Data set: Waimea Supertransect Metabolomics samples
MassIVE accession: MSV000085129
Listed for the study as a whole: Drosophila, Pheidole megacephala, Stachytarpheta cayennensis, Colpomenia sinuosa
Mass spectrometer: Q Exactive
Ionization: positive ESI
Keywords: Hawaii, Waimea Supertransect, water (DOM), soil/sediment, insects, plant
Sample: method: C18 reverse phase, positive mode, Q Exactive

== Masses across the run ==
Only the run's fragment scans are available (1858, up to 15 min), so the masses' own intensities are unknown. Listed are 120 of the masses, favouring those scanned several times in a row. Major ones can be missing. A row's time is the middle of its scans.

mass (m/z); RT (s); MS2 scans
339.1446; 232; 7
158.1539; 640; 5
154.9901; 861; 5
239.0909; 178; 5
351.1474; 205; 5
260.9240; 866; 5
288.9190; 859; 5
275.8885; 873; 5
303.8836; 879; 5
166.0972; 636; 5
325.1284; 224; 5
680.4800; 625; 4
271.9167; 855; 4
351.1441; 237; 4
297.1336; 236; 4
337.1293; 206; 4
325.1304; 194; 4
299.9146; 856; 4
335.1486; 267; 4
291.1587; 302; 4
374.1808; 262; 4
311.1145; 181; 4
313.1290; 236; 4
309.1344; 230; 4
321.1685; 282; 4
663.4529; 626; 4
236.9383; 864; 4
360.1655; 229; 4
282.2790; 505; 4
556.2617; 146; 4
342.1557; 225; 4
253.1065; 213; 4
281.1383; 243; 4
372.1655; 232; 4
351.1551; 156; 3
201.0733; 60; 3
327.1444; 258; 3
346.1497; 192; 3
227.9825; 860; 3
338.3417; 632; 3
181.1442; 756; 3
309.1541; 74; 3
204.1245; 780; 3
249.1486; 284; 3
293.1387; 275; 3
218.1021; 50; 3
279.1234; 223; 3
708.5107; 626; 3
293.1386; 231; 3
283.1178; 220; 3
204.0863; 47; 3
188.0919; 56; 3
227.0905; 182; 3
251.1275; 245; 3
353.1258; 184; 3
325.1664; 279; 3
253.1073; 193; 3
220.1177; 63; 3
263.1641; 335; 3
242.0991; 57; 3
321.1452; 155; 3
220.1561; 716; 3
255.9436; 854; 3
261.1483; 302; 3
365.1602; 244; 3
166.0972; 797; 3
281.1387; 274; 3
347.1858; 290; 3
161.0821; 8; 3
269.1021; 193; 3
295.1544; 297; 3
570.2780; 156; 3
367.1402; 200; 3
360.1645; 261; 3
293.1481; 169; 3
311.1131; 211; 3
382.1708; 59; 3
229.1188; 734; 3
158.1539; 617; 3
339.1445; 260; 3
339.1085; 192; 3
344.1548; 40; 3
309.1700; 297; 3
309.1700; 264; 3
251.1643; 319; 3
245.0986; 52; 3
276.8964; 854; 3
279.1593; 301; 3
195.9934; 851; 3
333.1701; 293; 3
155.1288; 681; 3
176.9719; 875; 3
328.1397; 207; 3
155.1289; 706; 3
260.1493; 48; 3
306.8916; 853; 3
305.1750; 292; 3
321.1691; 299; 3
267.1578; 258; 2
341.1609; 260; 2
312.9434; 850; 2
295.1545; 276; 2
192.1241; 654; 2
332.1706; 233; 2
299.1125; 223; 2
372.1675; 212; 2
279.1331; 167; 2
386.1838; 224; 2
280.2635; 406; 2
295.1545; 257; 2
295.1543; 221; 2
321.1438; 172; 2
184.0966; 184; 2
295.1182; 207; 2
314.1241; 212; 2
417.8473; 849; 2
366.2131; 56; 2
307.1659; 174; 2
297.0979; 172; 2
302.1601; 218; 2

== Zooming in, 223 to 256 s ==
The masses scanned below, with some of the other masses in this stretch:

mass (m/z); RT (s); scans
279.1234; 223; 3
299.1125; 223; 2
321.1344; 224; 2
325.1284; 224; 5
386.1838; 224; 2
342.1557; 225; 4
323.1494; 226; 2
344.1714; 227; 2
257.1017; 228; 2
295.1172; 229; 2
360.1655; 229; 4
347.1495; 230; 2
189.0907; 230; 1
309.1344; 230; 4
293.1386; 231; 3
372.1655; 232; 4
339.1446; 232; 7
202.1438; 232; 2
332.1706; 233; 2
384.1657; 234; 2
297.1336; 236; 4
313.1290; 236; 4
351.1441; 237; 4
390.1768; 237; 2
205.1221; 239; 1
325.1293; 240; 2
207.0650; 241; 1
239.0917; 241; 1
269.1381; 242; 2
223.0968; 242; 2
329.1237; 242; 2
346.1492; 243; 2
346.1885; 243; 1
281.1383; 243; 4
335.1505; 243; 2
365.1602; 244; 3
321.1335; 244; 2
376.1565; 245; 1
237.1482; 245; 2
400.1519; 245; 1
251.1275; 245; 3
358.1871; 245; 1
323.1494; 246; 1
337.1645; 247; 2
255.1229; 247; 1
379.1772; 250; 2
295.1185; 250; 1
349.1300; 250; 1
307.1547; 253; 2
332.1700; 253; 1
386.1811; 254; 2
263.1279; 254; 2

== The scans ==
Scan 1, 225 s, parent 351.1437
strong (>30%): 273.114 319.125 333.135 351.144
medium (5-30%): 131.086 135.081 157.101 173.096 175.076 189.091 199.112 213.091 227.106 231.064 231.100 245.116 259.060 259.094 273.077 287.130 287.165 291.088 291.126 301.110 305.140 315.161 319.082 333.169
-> Likely formula C18H22O7 ([M+H]+, ion C18H23O7+). Confidence 0.82.
Assigned peaks: 351.144 precursor; 333.135 C18H21O6+ (H2O lost); 305.140 C17H21O5+ (CH2O2 lost); 291.088 C15H15O6+ (C3H8O lost); 287.130 C17H19O4+ (CH2O2 + H2O lost); 273.114 C16H17O4+ (C2H6O3 lost); 273.077 C15H13O5+; 227.106 C15H15O2+ (C3H8O5 lost); 213.091 C14H13O2+ (C4H10O5 lost); 199.112 C14H15O+ (C4H8O6 lost); 189.091 C12H13O2+ (C6H10O5 lost); 175.076 C11H11O2+ (C7H12O5 lost); 173.096 C12H13O+ (C6H10O6 lost); 157.101 C12H13+ (C6H10O7 lost); 135.081 C9H11O+; 131.086 C10H11+

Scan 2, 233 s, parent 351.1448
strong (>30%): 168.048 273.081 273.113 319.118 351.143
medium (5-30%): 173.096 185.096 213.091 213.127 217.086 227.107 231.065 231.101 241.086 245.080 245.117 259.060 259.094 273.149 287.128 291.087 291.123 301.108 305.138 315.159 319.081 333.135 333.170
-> Likely formula C18H22O7 ([M+H]+, ion C18H23O7+). This scan alone may not settle the call. Confidence 0.75.
Assigned peaks: 351.143 precursor; 333.135 C18H21O6+ (H2O lost); 319.118 C17H19O6+ (CH4O lost); 305.138 C17H21O5+ (CH2O2 lost); 301.108 C17H17O5+; 291.123 C16H19O5+ (C2H4O2 lost); 291.087 C15H15O6+ (C3H8O lost); 287.128 C17H19O4+ (CH2O2 + H2O lost); 273.149 C17H21O3+ (CH2O4 lost); 273.113 C16H17O4+ (C2H6O3 lost); 245.117 C15H17O3+ (C3H6O4 lost); 241.086 C15H13O3+; 231.101 C14H15O3+ (C4H8O4 lost); 231.065 C13H11O4+ (C5H12O3 lost); 227.107 C15H15O2+ (C3H8O5 lost); 217.086 C13H13O3+ (C5H10O4 lost); 213.091 C14H13O2+ (C4H10O5 lost); 185.096 C13H13O+ (C5H10O6 lost); 173.096 C12H13O+ (C6H10O6 lost)

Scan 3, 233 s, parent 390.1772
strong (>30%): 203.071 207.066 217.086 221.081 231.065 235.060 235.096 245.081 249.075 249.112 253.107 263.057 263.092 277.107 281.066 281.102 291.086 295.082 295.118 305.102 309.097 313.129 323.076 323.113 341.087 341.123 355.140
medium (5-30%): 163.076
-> Likely formula C17H24O9 ([M+NH4]+, ion C17H28NO9+). This scan alone may not settle the call. Confidence 0.72.
Assigned peaks: 355.140 C17H23O8+ (H2O + NH3 lost); 341.123 C16H21O8+; 323.113 C16H19O7+; 313.129 C15H21O7+ (C2H7NO2 lost); 309.097 C15H17O7+; 305.102 C16H17O6+; 295.118 C15H19O6+; 295.082 C14H15O7+; 291.086 C15H15O6+; 281.102 C14H17O6+; 277.107 C15H17O5+; 263.092 C14H15O5+; 253.107 C13H17O5+ (C4H11NO4 lost); 249.112 C14H17O4+; 245.081 C14H13O4+; 207.066 C11H11O4+; 203.071 C12H11O3+; 163.076 C10H11O2+

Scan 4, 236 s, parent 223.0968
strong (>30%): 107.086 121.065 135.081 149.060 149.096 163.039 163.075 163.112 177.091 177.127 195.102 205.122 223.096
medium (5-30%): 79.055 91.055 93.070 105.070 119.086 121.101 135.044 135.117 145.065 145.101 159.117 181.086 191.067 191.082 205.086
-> The ion is C12H15O4+. Confidence 1.00.
Assigned peaks: 223.096 precursor; 205.086 C12H13O3+ (H2O lost); 195.102 C11H15O3+ (CO lost); 181.086 C10H13O3+ (C2H2O lost); 177.091 C11H13O2+ (CH2O2 lost); 163.075 C10H11O2+ (C2H4O2 lost); 163.039 C9H7O3+ (C3H8O lost); 149.096 C10H13O+ (C2H2O3 lost); 149.060 C9H9O2+ (C3H6O2 lost); 145.101 C11H13+ (CH2O4 lost); 145.065 C10H9O+ (C2H6O3 lost); 135.117 C10H15+ (C2O4 lost); 135.081 C9H11O+ (C3H4O3 lost); 135.044 C8H7O2+ (C4H8O2 lost); 121.101 C9H13+ (C3H2O4 lost); 121.065 C8H9O+ (C4H6O3 lost); 119.086 C9H11+ (C3H4O4 lost); 107.086 C8H11+ (C4H4O4 lost); 105.070 C8H9+ (C4H6O4 lost); 93.070 C7H9+ (C5H6O4 lost); 91.055 C7H7+ (C5H8O4 lost); 79.055 C6H7+ (C6H8O4 lost)

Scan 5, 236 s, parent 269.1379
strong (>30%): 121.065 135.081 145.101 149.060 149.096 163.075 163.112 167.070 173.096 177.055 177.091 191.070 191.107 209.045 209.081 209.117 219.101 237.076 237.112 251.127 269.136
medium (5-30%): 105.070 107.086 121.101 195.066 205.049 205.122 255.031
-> The ion is C14H21O5+. Confidence 1.00.
Assigned peaks: 269.136 precursor; 237.112 C13H17O4+ (CH4O lost); 219.101 C13H15O3+; 209.081 C11H13O4+ (C3H8O lost); 205.122 C13H17O2+ (CH2O2 + H2O lost); 195.066 C10H11O4+ (C4H10O lost); 191.107 C12H15O2+ (C2H6O3 lost); 191.070 C11H11O3+; 177.091 C11H13O2+ (C3H8O3 lost); 173.096 C12H13O+; 167.070 C9H11O3+ (C5H10O2 lost); 163.112 C11H15O+ (C3H6O4 lost); 163.075 C10H11O2+ (C4H10O3 lost); 149.096 C10H13O+ (C4H8O4 lost); 149.060 C9H9O2+ (C5H12O3 lost); 145.101 C11H13+ (C3H8O5 lost); 135.081 C9H11O+ (C5H10O4 lost); 121.101 C9H13+ (C5H8O5 lost); 121.065 C8H9O+ (C6H12O4 lost); 107.086 C8H11+ (C6H10O5 lost); 105.070 C8H9+ (C6H12O5 lost)

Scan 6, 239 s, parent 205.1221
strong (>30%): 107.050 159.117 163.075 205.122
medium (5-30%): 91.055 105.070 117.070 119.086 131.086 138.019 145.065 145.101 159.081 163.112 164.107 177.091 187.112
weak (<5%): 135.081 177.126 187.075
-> The ion is C13H17O2+. Confidence 1.00. Class: Phenylpropanoic acids.
Assigned peaks: 205.122 precursor; 187.112 C13H15O+ (H2O lost); 177.091 C11H13O2+ (C2H4 lost); 163.112 C11H15O+ (C2H2O lost); 163.075 C10H11O2+ (C3H6 lost); 159.117 C12H15+ (CH2O2 lost); 159.081 C11H11O+ (C2H6O lost); 145.101 C11H13+ (C2H4O2 lost); 145.065 C10H9O+ (C3H8O lost); 135.081 C9H11O+ (C4H6O lost); 131.086 C10H11+ (C3H6O2 lost); 119.086 C9H11+ (C4H6O2 lost); 117.070 C9H9+ (C4H8O2 lost); 107.050 C7H7O+ (C6H10O lost); 105.070 C8H9+ (C5H8O2 lost); 91.055 C7H7+ (C6H10O2 lost)

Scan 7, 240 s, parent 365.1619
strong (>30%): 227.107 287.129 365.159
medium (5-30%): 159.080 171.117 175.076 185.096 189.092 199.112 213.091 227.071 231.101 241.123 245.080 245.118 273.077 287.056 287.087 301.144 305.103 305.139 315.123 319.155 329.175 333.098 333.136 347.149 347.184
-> Likely formula C19H24O7 ([M+H]+, ion C19H25O7+). Confidence 0.80.
Assigned peaks: 365.159 precursor; 347.149 C19H23O6+ (H2O lost); 333.136 C18H21O6+ (CH4O lost); 319.155 C18H23O5+ (CH2O2 lost); 315.123 C18H19O5+; 305.139 C17H21O5+ (C2H4O2 lost); 305.103 C16H17O6+ (C3H8O lost); 301.144 C18H21O4+ (CH2O2 + H2O lost); 287.129 C17H19O4+ (C2H6O3 lost); 245.118 C15H17O3+ (C4H8O4 lost); 241.123 C16H17O2+ (C3H8O5 lost); 227.107 C15H15O2+ (C4H10O5 lost); 213.091 C14H13O2+ (C5H12O5 lost); 199.112 C14H15O+ (C5H10O6 lost); 189.092 C12H13O2+ (C7H12O5 lost); 185.096 C13H13O+ (C6H12O6 lost); 175.076 C11H11O2+ (C8H14O5 lost); 171.117 C13H15+ (C6H10O7 lost); 159.080 C11H11O+

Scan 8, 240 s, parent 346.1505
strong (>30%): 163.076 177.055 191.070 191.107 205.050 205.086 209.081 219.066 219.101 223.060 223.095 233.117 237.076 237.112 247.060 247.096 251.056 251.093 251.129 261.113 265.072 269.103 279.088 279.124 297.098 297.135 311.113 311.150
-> Likely metal adduct ion. Confidence 0.60.

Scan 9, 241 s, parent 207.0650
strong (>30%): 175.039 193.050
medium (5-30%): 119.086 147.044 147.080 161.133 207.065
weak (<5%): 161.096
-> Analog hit: IsoFerulic acid | COc1ccc(C=CC(=O)O)cc1O | [M+H-H2O]+ | delta +30.0106 | +CH2O. That gives C11H11O4+. The scaffold is a hypothesis.
Assigned peaks: 207.065 precursor; 193.050 C10H9O4+ (CH2 lost); 175.039 C10H7O3+ (CH4O lost); 147.044 C9H7O2+ (C2H4O2 lost)

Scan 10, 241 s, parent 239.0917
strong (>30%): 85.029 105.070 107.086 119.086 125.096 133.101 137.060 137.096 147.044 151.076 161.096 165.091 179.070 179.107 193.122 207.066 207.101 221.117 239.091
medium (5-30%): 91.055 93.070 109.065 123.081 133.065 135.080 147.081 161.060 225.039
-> The ion is C12H15O5+. Confidence 1.00.
Assigned peaks: 239.091 precursor; 207.066 C11H11O4+ (CH4O lost); 179.070 C10H11O3+ (C2H4O2 lost); 165.091 C10H13O2+ (C2H2O3 lost); 161.096 C11H13O+ (CH2O4 lost); 161.060 C10H9O2+ (C2H6O3 lost); 151.076 C9H11O2+ (C3H4O3 lost); 147.081 C10H11O+ (C2H4O4 lost); 147.044 C9H7O2+ (C3H8O3 lost); 137.096 C9H13O+ (C3H2O4 lost); 137.060 C8H9O2+ (C4H6O3 lost); 135.080 C9H11O+ (C3H4O4 lost); 133.101 C10H13+ (C2H2O5 lost); 133.065 C9H9O+ (C3H6O4 lost); 125.096 C8H13O+ (C4H2O4 lost); 123.081 C8H11O+ (C4H4O4 lost); 119.086 C9H11+ (C3H4O5 lost); 109.065 C7H9O+ (C5H6O4 lost); 107.086 C8H11+ (C4H4O5 lost); 105.070 C8H9+ (C4H6O5 lost); 93.070 C7H9+ (C5H6O5 lost); 91.055 C7H7+ (C5H8O5 lost); 85.029 C4H5O2+ (C8H10O3 lost)

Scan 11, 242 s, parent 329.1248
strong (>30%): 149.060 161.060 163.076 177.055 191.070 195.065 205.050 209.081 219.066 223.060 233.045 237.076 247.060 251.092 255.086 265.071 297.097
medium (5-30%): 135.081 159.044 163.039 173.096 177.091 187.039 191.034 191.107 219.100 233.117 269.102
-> Likely formula C15H20O8 ([M+H]+, ion C15H21O8+). Confidence 0.79.
Assigned peaks: 297.097 C14H17O7+ (CH4O lost); 269.102 C13H17O6+ (C2H4O2 lost); 265.071 C13H13O6+; 251.092 C13H15O5+ (C2H6O3 lost); 247.060 C13H11O5+; 237.076 C12H13O5+ (C3H8O3 lost); 233.117 C14H17O3+ (CH4O5 lost); 233.045 C12H9O5+; 223.060 C11H11O5+ (C4H10O3 lost); 219.066 C12H11O4+; 209.081 C11H13O4+ (C4H8O4 lost); 195.065 C10H11O4+ (C5H10O4 lost); 191.107 C12H15O2+ (C3H6O6 lost); 191.070 C11H11O3+ (C4H10O5 lost); 177.091 C11H13O2+ (C4H8O6 lost); 177.055 C10H9O3+ (C5H12O5 lost); 173.096 C12H13O+ (C3H8O7 lost); 163.076 C10H11O2+ (C5H10O6 lost); 163.039 C9H7O3+ (C6H14O5 lost); 161.060 C10H9O2+ (C5H12O6 lost); 159.044 C10H7O2+; 149.060 C9H9O2+ (C6H12O6 lost); 135.081 C9H11O+ (C6H10O7 lost)

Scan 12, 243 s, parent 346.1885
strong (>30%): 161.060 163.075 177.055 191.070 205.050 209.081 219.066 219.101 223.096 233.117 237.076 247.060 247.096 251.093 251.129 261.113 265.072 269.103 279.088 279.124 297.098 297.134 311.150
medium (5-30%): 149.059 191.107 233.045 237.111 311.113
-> Probably not a sample metabolite as such: calcium adduct ion, CaC13H33NO5Na+. Confidence 0.60.

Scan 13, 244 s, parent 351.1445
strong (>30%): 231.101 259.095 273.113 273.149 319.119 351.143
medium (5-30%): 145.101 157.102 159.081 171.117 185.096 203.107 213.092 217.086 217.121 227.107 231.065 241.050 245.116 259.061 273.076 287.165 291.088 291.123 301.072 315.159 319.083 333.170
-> Likely formula C18H22O7 ([M+H]+, ion C18H23O7+). Confidence 0.77.
Assigned peaks: 351.143 precursor; 319.119 C17H19O6+ (CH4O lost); 291.123 C16H19O5+ (C2H4O2 lost); 291.088 C15H15O6+ (C3H8O lost); 273.149 C17H21O3+ (CH2O4 lost); 273.113 C16H17O4+ (C2H6O3 lost); 273.076 C15H13O5+; 231.065 C13H11O4+ (C5H12O3 lost); 227.107 C15H15O2+ (C3H8O5 lost); 217.086 C13H13O3+ (C5H10O4 lost); 213.092 C14H13O2+ (C4H10O5 lost); 203.107 C13H15O2+ (C5H8O5 lost); 185.096 C13H13O+ (C5H10O6 lost); 171.117 C13H15+ (C5H8O7 lost); 159.081 C11H11O+ (C7H12O6 lost); 157.102 C12H13+ (C6H10O7 lost); 145.101 C11H13+

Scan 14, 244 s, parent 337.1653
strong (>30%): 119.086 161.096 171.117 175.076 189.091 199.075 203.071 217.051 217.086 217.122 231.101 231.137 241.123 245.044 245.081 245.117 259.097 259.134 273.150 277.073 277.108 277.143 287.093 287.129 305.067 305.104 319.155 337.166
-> The ion is C18H25O6+. Confidence 0.99.
Assigned peaks: 337.166 precursor; 319.155 C18H23O5+ (H2O lost); 287.129 C17H19O4+; 277.108 C15H17O5+ (C3H8O lost); 273.150 C17H21O3+ (CH2O2 + H2O lost); 259.134 C16H19O3+ (C2H6O3 lost); 259.097 C15H15O4+; 245.117 C15H17O3+ (C3H8O3 lost); 241.123 C16H17O2+; 231.137 C15H19O2+ (C3H6O4 lost); 231.101 C14H15O3+ (C4H10O3 lost); 217.122 C14H17O2+ (C4H8O4 lost); 217.086 C13H13O3+ (C5H12O3 lost); 203.071 C12H11O3+ (C6H14O3 lost); 189.091 C12H13O2+ (C6H12O4 lost); 175.076 C11H11O2+ (C7H14O4 lost); 171.117 C13H15+ (C5H10O6 lost); 161.096 C11H13O+ (C7H12O5 lost); 119.086 C9H11+

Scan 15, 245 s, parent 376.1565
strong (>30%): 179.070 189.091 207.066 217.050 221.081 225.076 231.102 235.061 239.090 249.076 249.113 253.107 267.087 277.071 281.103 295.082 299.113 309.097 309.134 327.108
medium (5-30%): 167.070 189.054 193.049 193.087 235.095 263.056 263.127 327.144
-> Tentative formulas, best first: C14H27NNaO9+ 0.09.

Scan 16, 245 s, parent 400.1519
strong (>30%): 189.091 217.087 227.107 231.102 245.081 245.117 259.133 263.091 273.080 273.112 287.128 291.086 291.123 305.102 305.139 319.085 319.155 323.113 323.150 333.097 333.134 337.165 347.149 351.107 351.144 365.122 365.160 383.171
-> Likely metal adduct ion. Confidence 0.61.

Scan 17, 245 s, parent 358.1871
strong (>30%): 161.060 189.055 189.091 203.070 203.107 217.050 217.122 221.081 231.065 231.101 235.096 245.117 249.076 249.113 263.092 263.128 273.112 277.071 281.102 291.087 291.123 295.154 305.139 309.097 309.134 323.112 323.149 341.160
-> Likely formula C17H24O7 ([M+NH4]+, ion C17H28NO7+). Confidence 0.97. Class: Prenol lipids.
Assigned peaks: 341.160 C17H25O7+ (NH3 lost); 323.149 C17H23O6+ (H2O + NH3 lost); 309.134 C16H21O6+; 305.139 C17H21O5+ (2 H2O + NH3 lost); 295.154 C16H23O5+ (CH5NO2 lost); 291.123 C16H19O5+; 281.102 C14H17O6+; 273.112 C16H17O4+; 263.128 C15H19O4+; 263.092 C14H15O5+; 249.113 C14H17O4+; 245.117 C15H17O3+; 231.101 C14H15O3+; 217.122 C14H17O2+; 189.091 C12H13O2+; 189.055 C11H9O3+; 161.060 C10H9O2+

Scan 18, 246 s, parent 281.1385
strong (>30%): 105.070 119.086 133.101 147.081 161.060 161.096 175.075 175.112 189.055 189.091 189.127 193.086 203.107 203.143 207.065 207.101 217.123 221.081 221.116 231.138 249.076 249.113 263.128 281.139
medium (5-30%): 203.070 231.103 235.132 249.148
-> The ion is C15H21O5+. Confidence 1.00.
Assigned peaks: 281.139 precursor; 263.128 C15H19O4+ (H2O lost); 249.113 C14H17O4+ (CH4O lost); 235.132 C14H19O3+ (CH2O2 lost); 231.103 C14H15O3+; 221.081 C12H13O4+ (C3H8O lost); 217.123 C14H17O2+ (CH2O2 + H2O lost); 207.101 C12H15O3+ (C3H6O2 lost); 207.065 C11H11O4+ (C4H10O lost); 203.143 C14H19O+ (CH2O4 lost); 203.107 C13H15O2+ (C2H6O3 lost); 203.070 C12H11O3+; 193.086 C11H13O3+ (C4H8O2 lost); 189.127 C13H17O+ (C2H4O4 lost); 189.091 C12H13O2+ (C3H8O3 lost); 175.112 C12H15O+ (C3H6O4 lost); 175.075 C11H11O2+ (C4H10O3 lost); 161.096 C11H13O+ (C4H8O4 lost); 161.060 C10H9O2+ (C5H12O3 lost); 147.081 C10H11O+ (C5H10O4 lost); 133.101 C10H13+ (C5H8O5 lost); 119.086 C9H11+ (C6H10O5 lost); 105.070 C8H9+ (C7H12O5 lost)

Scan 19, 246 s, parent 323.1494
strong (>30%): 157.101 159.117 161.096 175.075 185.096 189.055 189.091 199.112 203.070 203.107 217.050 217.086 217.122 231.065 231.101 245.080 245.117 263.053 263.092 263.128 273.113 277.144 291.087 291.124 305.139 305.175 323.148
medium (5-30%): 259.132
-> Appears at about the same time as scan 17, and the two masses fit one molecule, C17H24O7, as [M+NH4]+ there and [M+H-H2O]+ here. The ion is then C17H23O6+.
Assigned peaks: 323.148 precursor; 305.139 C17H21O5+ (H2O lost); 291.124 C16H19O5+ (CH4O lost); 277.144 C16H21O4+ (CH2O2 lost); 273.113 C16H17O4+; 263.128 C15H19O4+ (C2H4O2 lost); 263.092 C14H15O5+ (C3H8O lost); 245.117 C15H17O3+ (C2H6O3 lost); 245.080 C14H13O4+; 217.122 C14H17O2+ (C3H6O4 lost); 217.086 C13H13O3+ (C4H10O3 lost); 203.107 C13H15O2+ (C4H8O4 lost); 203.070 C12H11O3+ (C5H12O3 lost); 199.112 C14H15O+ (C3H8O5 lost); 189.091 C12H13O2+ (C5H10O4 lost); 189.055 C11H9O3+ (C6H14O3 lost); 185.096 C13H13O+ (C4H10O5 lost); 175.075 C11H11O2+ (C6H12O4 lost); 161.096 C11H13O+ (C6H10O5 lost); 159.117 C12H15+ (C5H8O6 lost); 157.101 C12H13+ (C5H10O6 lost)

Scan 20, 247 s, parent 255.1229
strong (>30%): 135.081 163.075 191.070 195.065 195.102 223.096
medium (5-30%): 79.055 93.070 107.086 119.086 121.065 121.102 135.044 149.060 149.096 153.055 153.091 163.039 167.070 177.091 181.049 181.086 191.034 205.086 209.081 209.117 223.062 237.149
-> Likely formula C13H18O5 ([M+H]+, ion C13H19O5+). Confidence 0.87.
Assigned peaks: 223.096 C12H15O4+ (CH4O lost); 209.117 C12H17O3+ (CH2O2 lost); 209.081 C11H13O4+ (C2H6O lost); 205.086 C12H13O3+; 195.102 C11H15O3+ (C2H4O2 lost); 195.065 C10H11O4+ (C3H8O lost); 191.070 C11H11O3+; 181.086 C10H13O3+ (C3H6O2 lost); 181.049 C9H9O4+ (C4H10O lost); 177.091 C11H13O2+ (C2H6O3 lost); 167.070 C9H11O3+ (C4H8O2 lost); 163.075 C10H11O2+ (C3H8O3 lost); 153.091 C9H13O2+ (C4H6O3 lost); 153.055 C8H9O3+ (C5H10O2 lost); 149.096 C10H13O+ (C3H6O4 lost); 149.060 C9H9O2+ (C4H10O3 lost); 135.081 C9H11O+ (C4H8O4 lost); 135.044 C8H7O2+ (C5H12O3 lost); 121.102 C9H13+ (C4H6O5 lost); 121.065 C8H9O+ (C5H10O4 lost); 119.086 C9H11+ (C4H8O5 lost); 107.086 C8H11+ (C5H8O5 lost); 93.070 C7H9+ (C6H10O5 lost); 79.055 C6H7+ (C7H12O5 lost)

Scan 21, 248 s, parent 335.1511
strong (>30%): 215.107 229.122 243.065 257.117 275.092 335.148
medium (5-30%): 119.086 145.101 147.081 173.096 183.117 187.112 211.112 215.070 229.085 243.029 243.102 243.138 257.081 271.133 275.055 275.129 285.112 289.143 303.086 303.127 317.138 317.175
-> The ion is C18H23O6+. Confidence 0.99.
Assigned peaks: 335.148 precursor; 317.138 C18H21O5+ (H2O lost); 289.143 C17H21O4+ (CH2O2 lost); 285.112 C17H17O4+; 275.129 C16H19O4+ (C2H4O2 lost); 275.092 C15H15O5+ (C3H8O lost); 271.133 C17H19O3+ (CH2O2 + H2O lost); 257.117 C16H17O3+ (C2H6O3 lost); 257.081 C15H13O4+; 243.138 C16H19O2+ (C2H4O4 lost); 243.102 C15H15O3+ (C3H8O3 lost); 229.122 C15H17O2+ (C3H6O4 lost); 229.085 C14H13O3+ (C4H10O3 lost); 215.107 C14H15O2+ (C4H8O4 lost); 215.070 C13H11O3+ (C5H12O3 lost); 211.112 C15H15O+ (C3H8O5 lost); 187.112 C13H15O+ (C5H8O5 lost); 183.117 C14H15+ (C4H8O6 lost); 173.096 C12H13O+ (C6H10O5 lost); 147.081 C10H11O+ (C8H12O5 lost); 145.101 C11H13+ (C7H10O6 lost); 119.086 C9H11+

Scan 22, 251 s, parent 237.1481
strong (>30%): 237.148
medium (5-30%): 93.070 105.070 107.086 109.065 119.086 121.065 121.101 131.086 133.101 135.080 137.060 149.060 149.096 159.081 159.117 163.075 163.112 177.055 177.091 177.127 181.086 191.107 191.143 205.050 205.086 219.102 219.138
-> Likely formula C14H20O3 ([M+H]+, ion C14H21O3+). Confidence 0.88.
Assigned peaks: 237.148 precursor; 219.138 C14H19O2+ (H2O lost); 191.143 C13H19O+ (CH2O2 lost); 191.107 C12H15O2+ (C2H6O lost); 181.086 C10H13O3+ (C4H8 lost); 177.127 C12H17O+ (C2H4O2 lost); 177.091 C11H13O2+ (C3H8O lost); 163.112 C11H15O+ (C3H6O2 lost); 163.075 C10H11O2+ (C4H10O lost); 159.117 C12H15+ (C2H6O3 lost); 159.081 C11H11O+; 149.096 C10H13O+ (C4H8O2 lost); 149.060 C9H9O2+ (C5H12O lost); 137.060 C8H9O2+ (C6H12O lost); 135.080 C9H11O+ (C5H10O2 lost); 133.101 C10H13+ (C4H8O3 lost); 131.086 C10H11+ (C4H10O3 lost); 121.101 C9H13+ (C5H8O3 lost); 121.065 C8H9O+ (C6H12O2 lost); 119.086 C9H11+ (C5H10O3 lost); 109.065 C7H9O+ (C7H12O2 lost); 107.086 C8H11+ (C6H10O3 lost); 105.070 C8H9+ (C6H12O3 lost); 93.070 C7H9+ (C7H12O3 lost)

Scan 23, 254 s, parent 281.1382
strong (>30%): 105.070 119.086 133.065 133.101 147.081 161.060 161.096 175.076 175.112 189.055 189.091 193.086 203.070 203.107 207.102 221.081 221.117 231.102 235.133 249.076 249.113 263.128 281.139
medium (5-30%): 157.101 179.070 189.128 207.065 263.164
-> Likely formula C15H20O5 ([M+H]+, ion C15H21O5+). Confidence 0.84.
Assigned peaks: 281.139 precursor; 263.128 C15H19O4+ (H2O lost); 249.113 C14H17O4+ (CH4O lost); 235.133 C14H19O3+ (CH2O2 lost); 231.102 C14H15O3+; 221.117 C13H17O3+ (C2H4O2 lost); 221.081 C12H13O4+ (C3H8O lost); 207.102 C12H15O3+ (C3H6O2 lost); 207.065 C11H11O4+ (C4H10O lost); 203.107 C13H15O2+ (C2H6O3 lost); 203.070 C12H11O3+; 193.086 C11H13O3+ (C4H8O2 lost); 189.128 C13H17O+ (C2H4O4 lost); 189.091 C12H13O2+ (C3H8O3 lost); 179.070 C10H11O3+ (C5H10O2 lost); 175.112 C12H15O+ (C3H6O4 lost); 175.076 C11H11O2+ (C4H10O3 lost); 161.096 C11H13O+ (C4H8O4 lost); 161.060 C10H9O2+ (C5H12O3 lost); 157.101 C12H13+ (C3H8O5 lost); 147.081 C10H11O+ (C5H10O4 lost); 133.101 C10H13+ (C5H8O5 lost); 133.065 C9H9O+ (C6H12O4 lost); 119.086 C9H11+ (C6H10O5 lost); 105.070 C8H9+ (C7H12O5 lost)

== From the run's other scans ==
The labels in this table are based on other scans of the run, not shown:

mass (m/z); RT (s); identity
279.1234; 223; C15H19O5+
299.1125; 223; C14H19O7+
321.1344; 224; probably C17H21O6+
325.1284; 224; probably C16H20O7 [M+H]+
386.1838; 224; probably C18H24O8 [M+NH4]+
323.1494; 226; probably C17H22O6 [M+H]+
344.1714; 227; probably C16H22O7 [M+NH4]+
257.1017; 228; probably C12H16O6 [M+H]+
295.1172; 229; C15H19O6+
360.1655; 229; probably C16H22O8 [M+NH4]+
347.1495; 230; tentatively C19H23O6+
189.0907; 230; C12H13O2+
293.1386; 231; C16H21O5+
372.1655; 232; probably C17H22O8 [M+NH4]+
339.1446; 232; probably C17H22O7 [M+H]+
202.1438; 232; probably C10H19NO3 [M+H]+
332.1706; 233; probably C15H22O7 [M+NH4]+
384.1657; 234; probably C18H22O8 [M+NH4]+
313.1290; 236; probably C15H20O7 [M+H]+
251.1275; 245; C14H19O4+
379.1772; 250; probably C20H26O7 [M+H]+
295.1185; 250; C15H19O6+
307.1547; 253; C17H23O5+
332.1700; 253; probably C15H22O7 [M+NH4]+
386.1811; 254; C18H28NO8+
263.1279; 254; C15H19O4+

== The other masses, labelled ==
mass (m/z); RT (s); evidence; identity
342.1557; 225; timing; probably [M+NH4]+ of the molecule that gives 325.1284 (C16H20O7)
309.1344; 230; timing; probably [M+H-H2O]+ of the molecule that gives 344.1714 (C16H22O7)
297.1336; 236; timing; probably [M+H-H2O]+ of the molecule that gives 332.1706 (C15H22O7)
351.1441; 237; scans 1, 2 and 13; probably C18H22O7 [M+H]+
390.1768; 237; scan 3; probably C17H24O9 [M+NH4]+
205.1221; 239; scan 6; C13H17O2+
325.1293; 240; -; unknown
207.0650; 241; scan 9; C11H11O4+
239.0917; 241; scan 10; C12H15O5+
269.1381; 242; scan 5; C14H21O5+
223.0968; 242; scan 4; C12H15O4+
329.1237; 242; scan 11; probably C15H20O8 [M+H]+
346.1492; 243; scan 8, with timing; probably [M+NH4]+ of the molecule that gives 329.1237 (C15H20O8)
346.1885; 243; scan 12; probably a calcium adduct ion
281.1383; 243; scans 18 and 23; probably C15H20O5 [M+H]+
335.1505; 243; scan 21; C18H23O6+
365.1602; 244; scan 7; probably C19H24O7 [M+H]+
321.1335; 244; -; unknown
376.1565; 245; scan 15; unknown
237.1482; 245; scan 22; probably C14H20O3 [M+H]+
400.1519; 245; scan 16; probably a metal adduct ion
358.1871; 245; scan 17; probably C17H24O7 [M+NH4]+
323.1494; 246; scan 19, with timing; probably [M+H-H2O]+ of the molecule that gives 358.1871 (C17H24O7)
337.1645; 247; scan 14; C18H25O6+
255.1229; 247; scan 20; probably C13H18O5 [M+H]+
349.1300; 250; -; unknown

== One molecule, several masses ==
- At 224 s, 2 masses probably come from one molecule, C16H20O7: 325.1284 [M+H]+ and 342.1557 [M+NH4]+.
- At 227 s, 2 masses probably come from one molecule, C16H22O7: 344.1714 [M+NH4]+ and 309.1344 [M+H-H2O]+.
- At 233 s, 2 masses probably come from one molecule, C15H22O7: 332.1706 [M+NH4]+ and 297.1336 [M+H-H2O]+.
- At 242 s, 2 masses probably come from one molecule, C15H20O8: 329.1237 [M+H]+ and 346.1492 [M+NH4]+.
- At 245 s, 2 masses probably come from one molecule, C17H24O7: 358.1871 [M+NH4]+ and 323.1494 [M+H-H2O]+.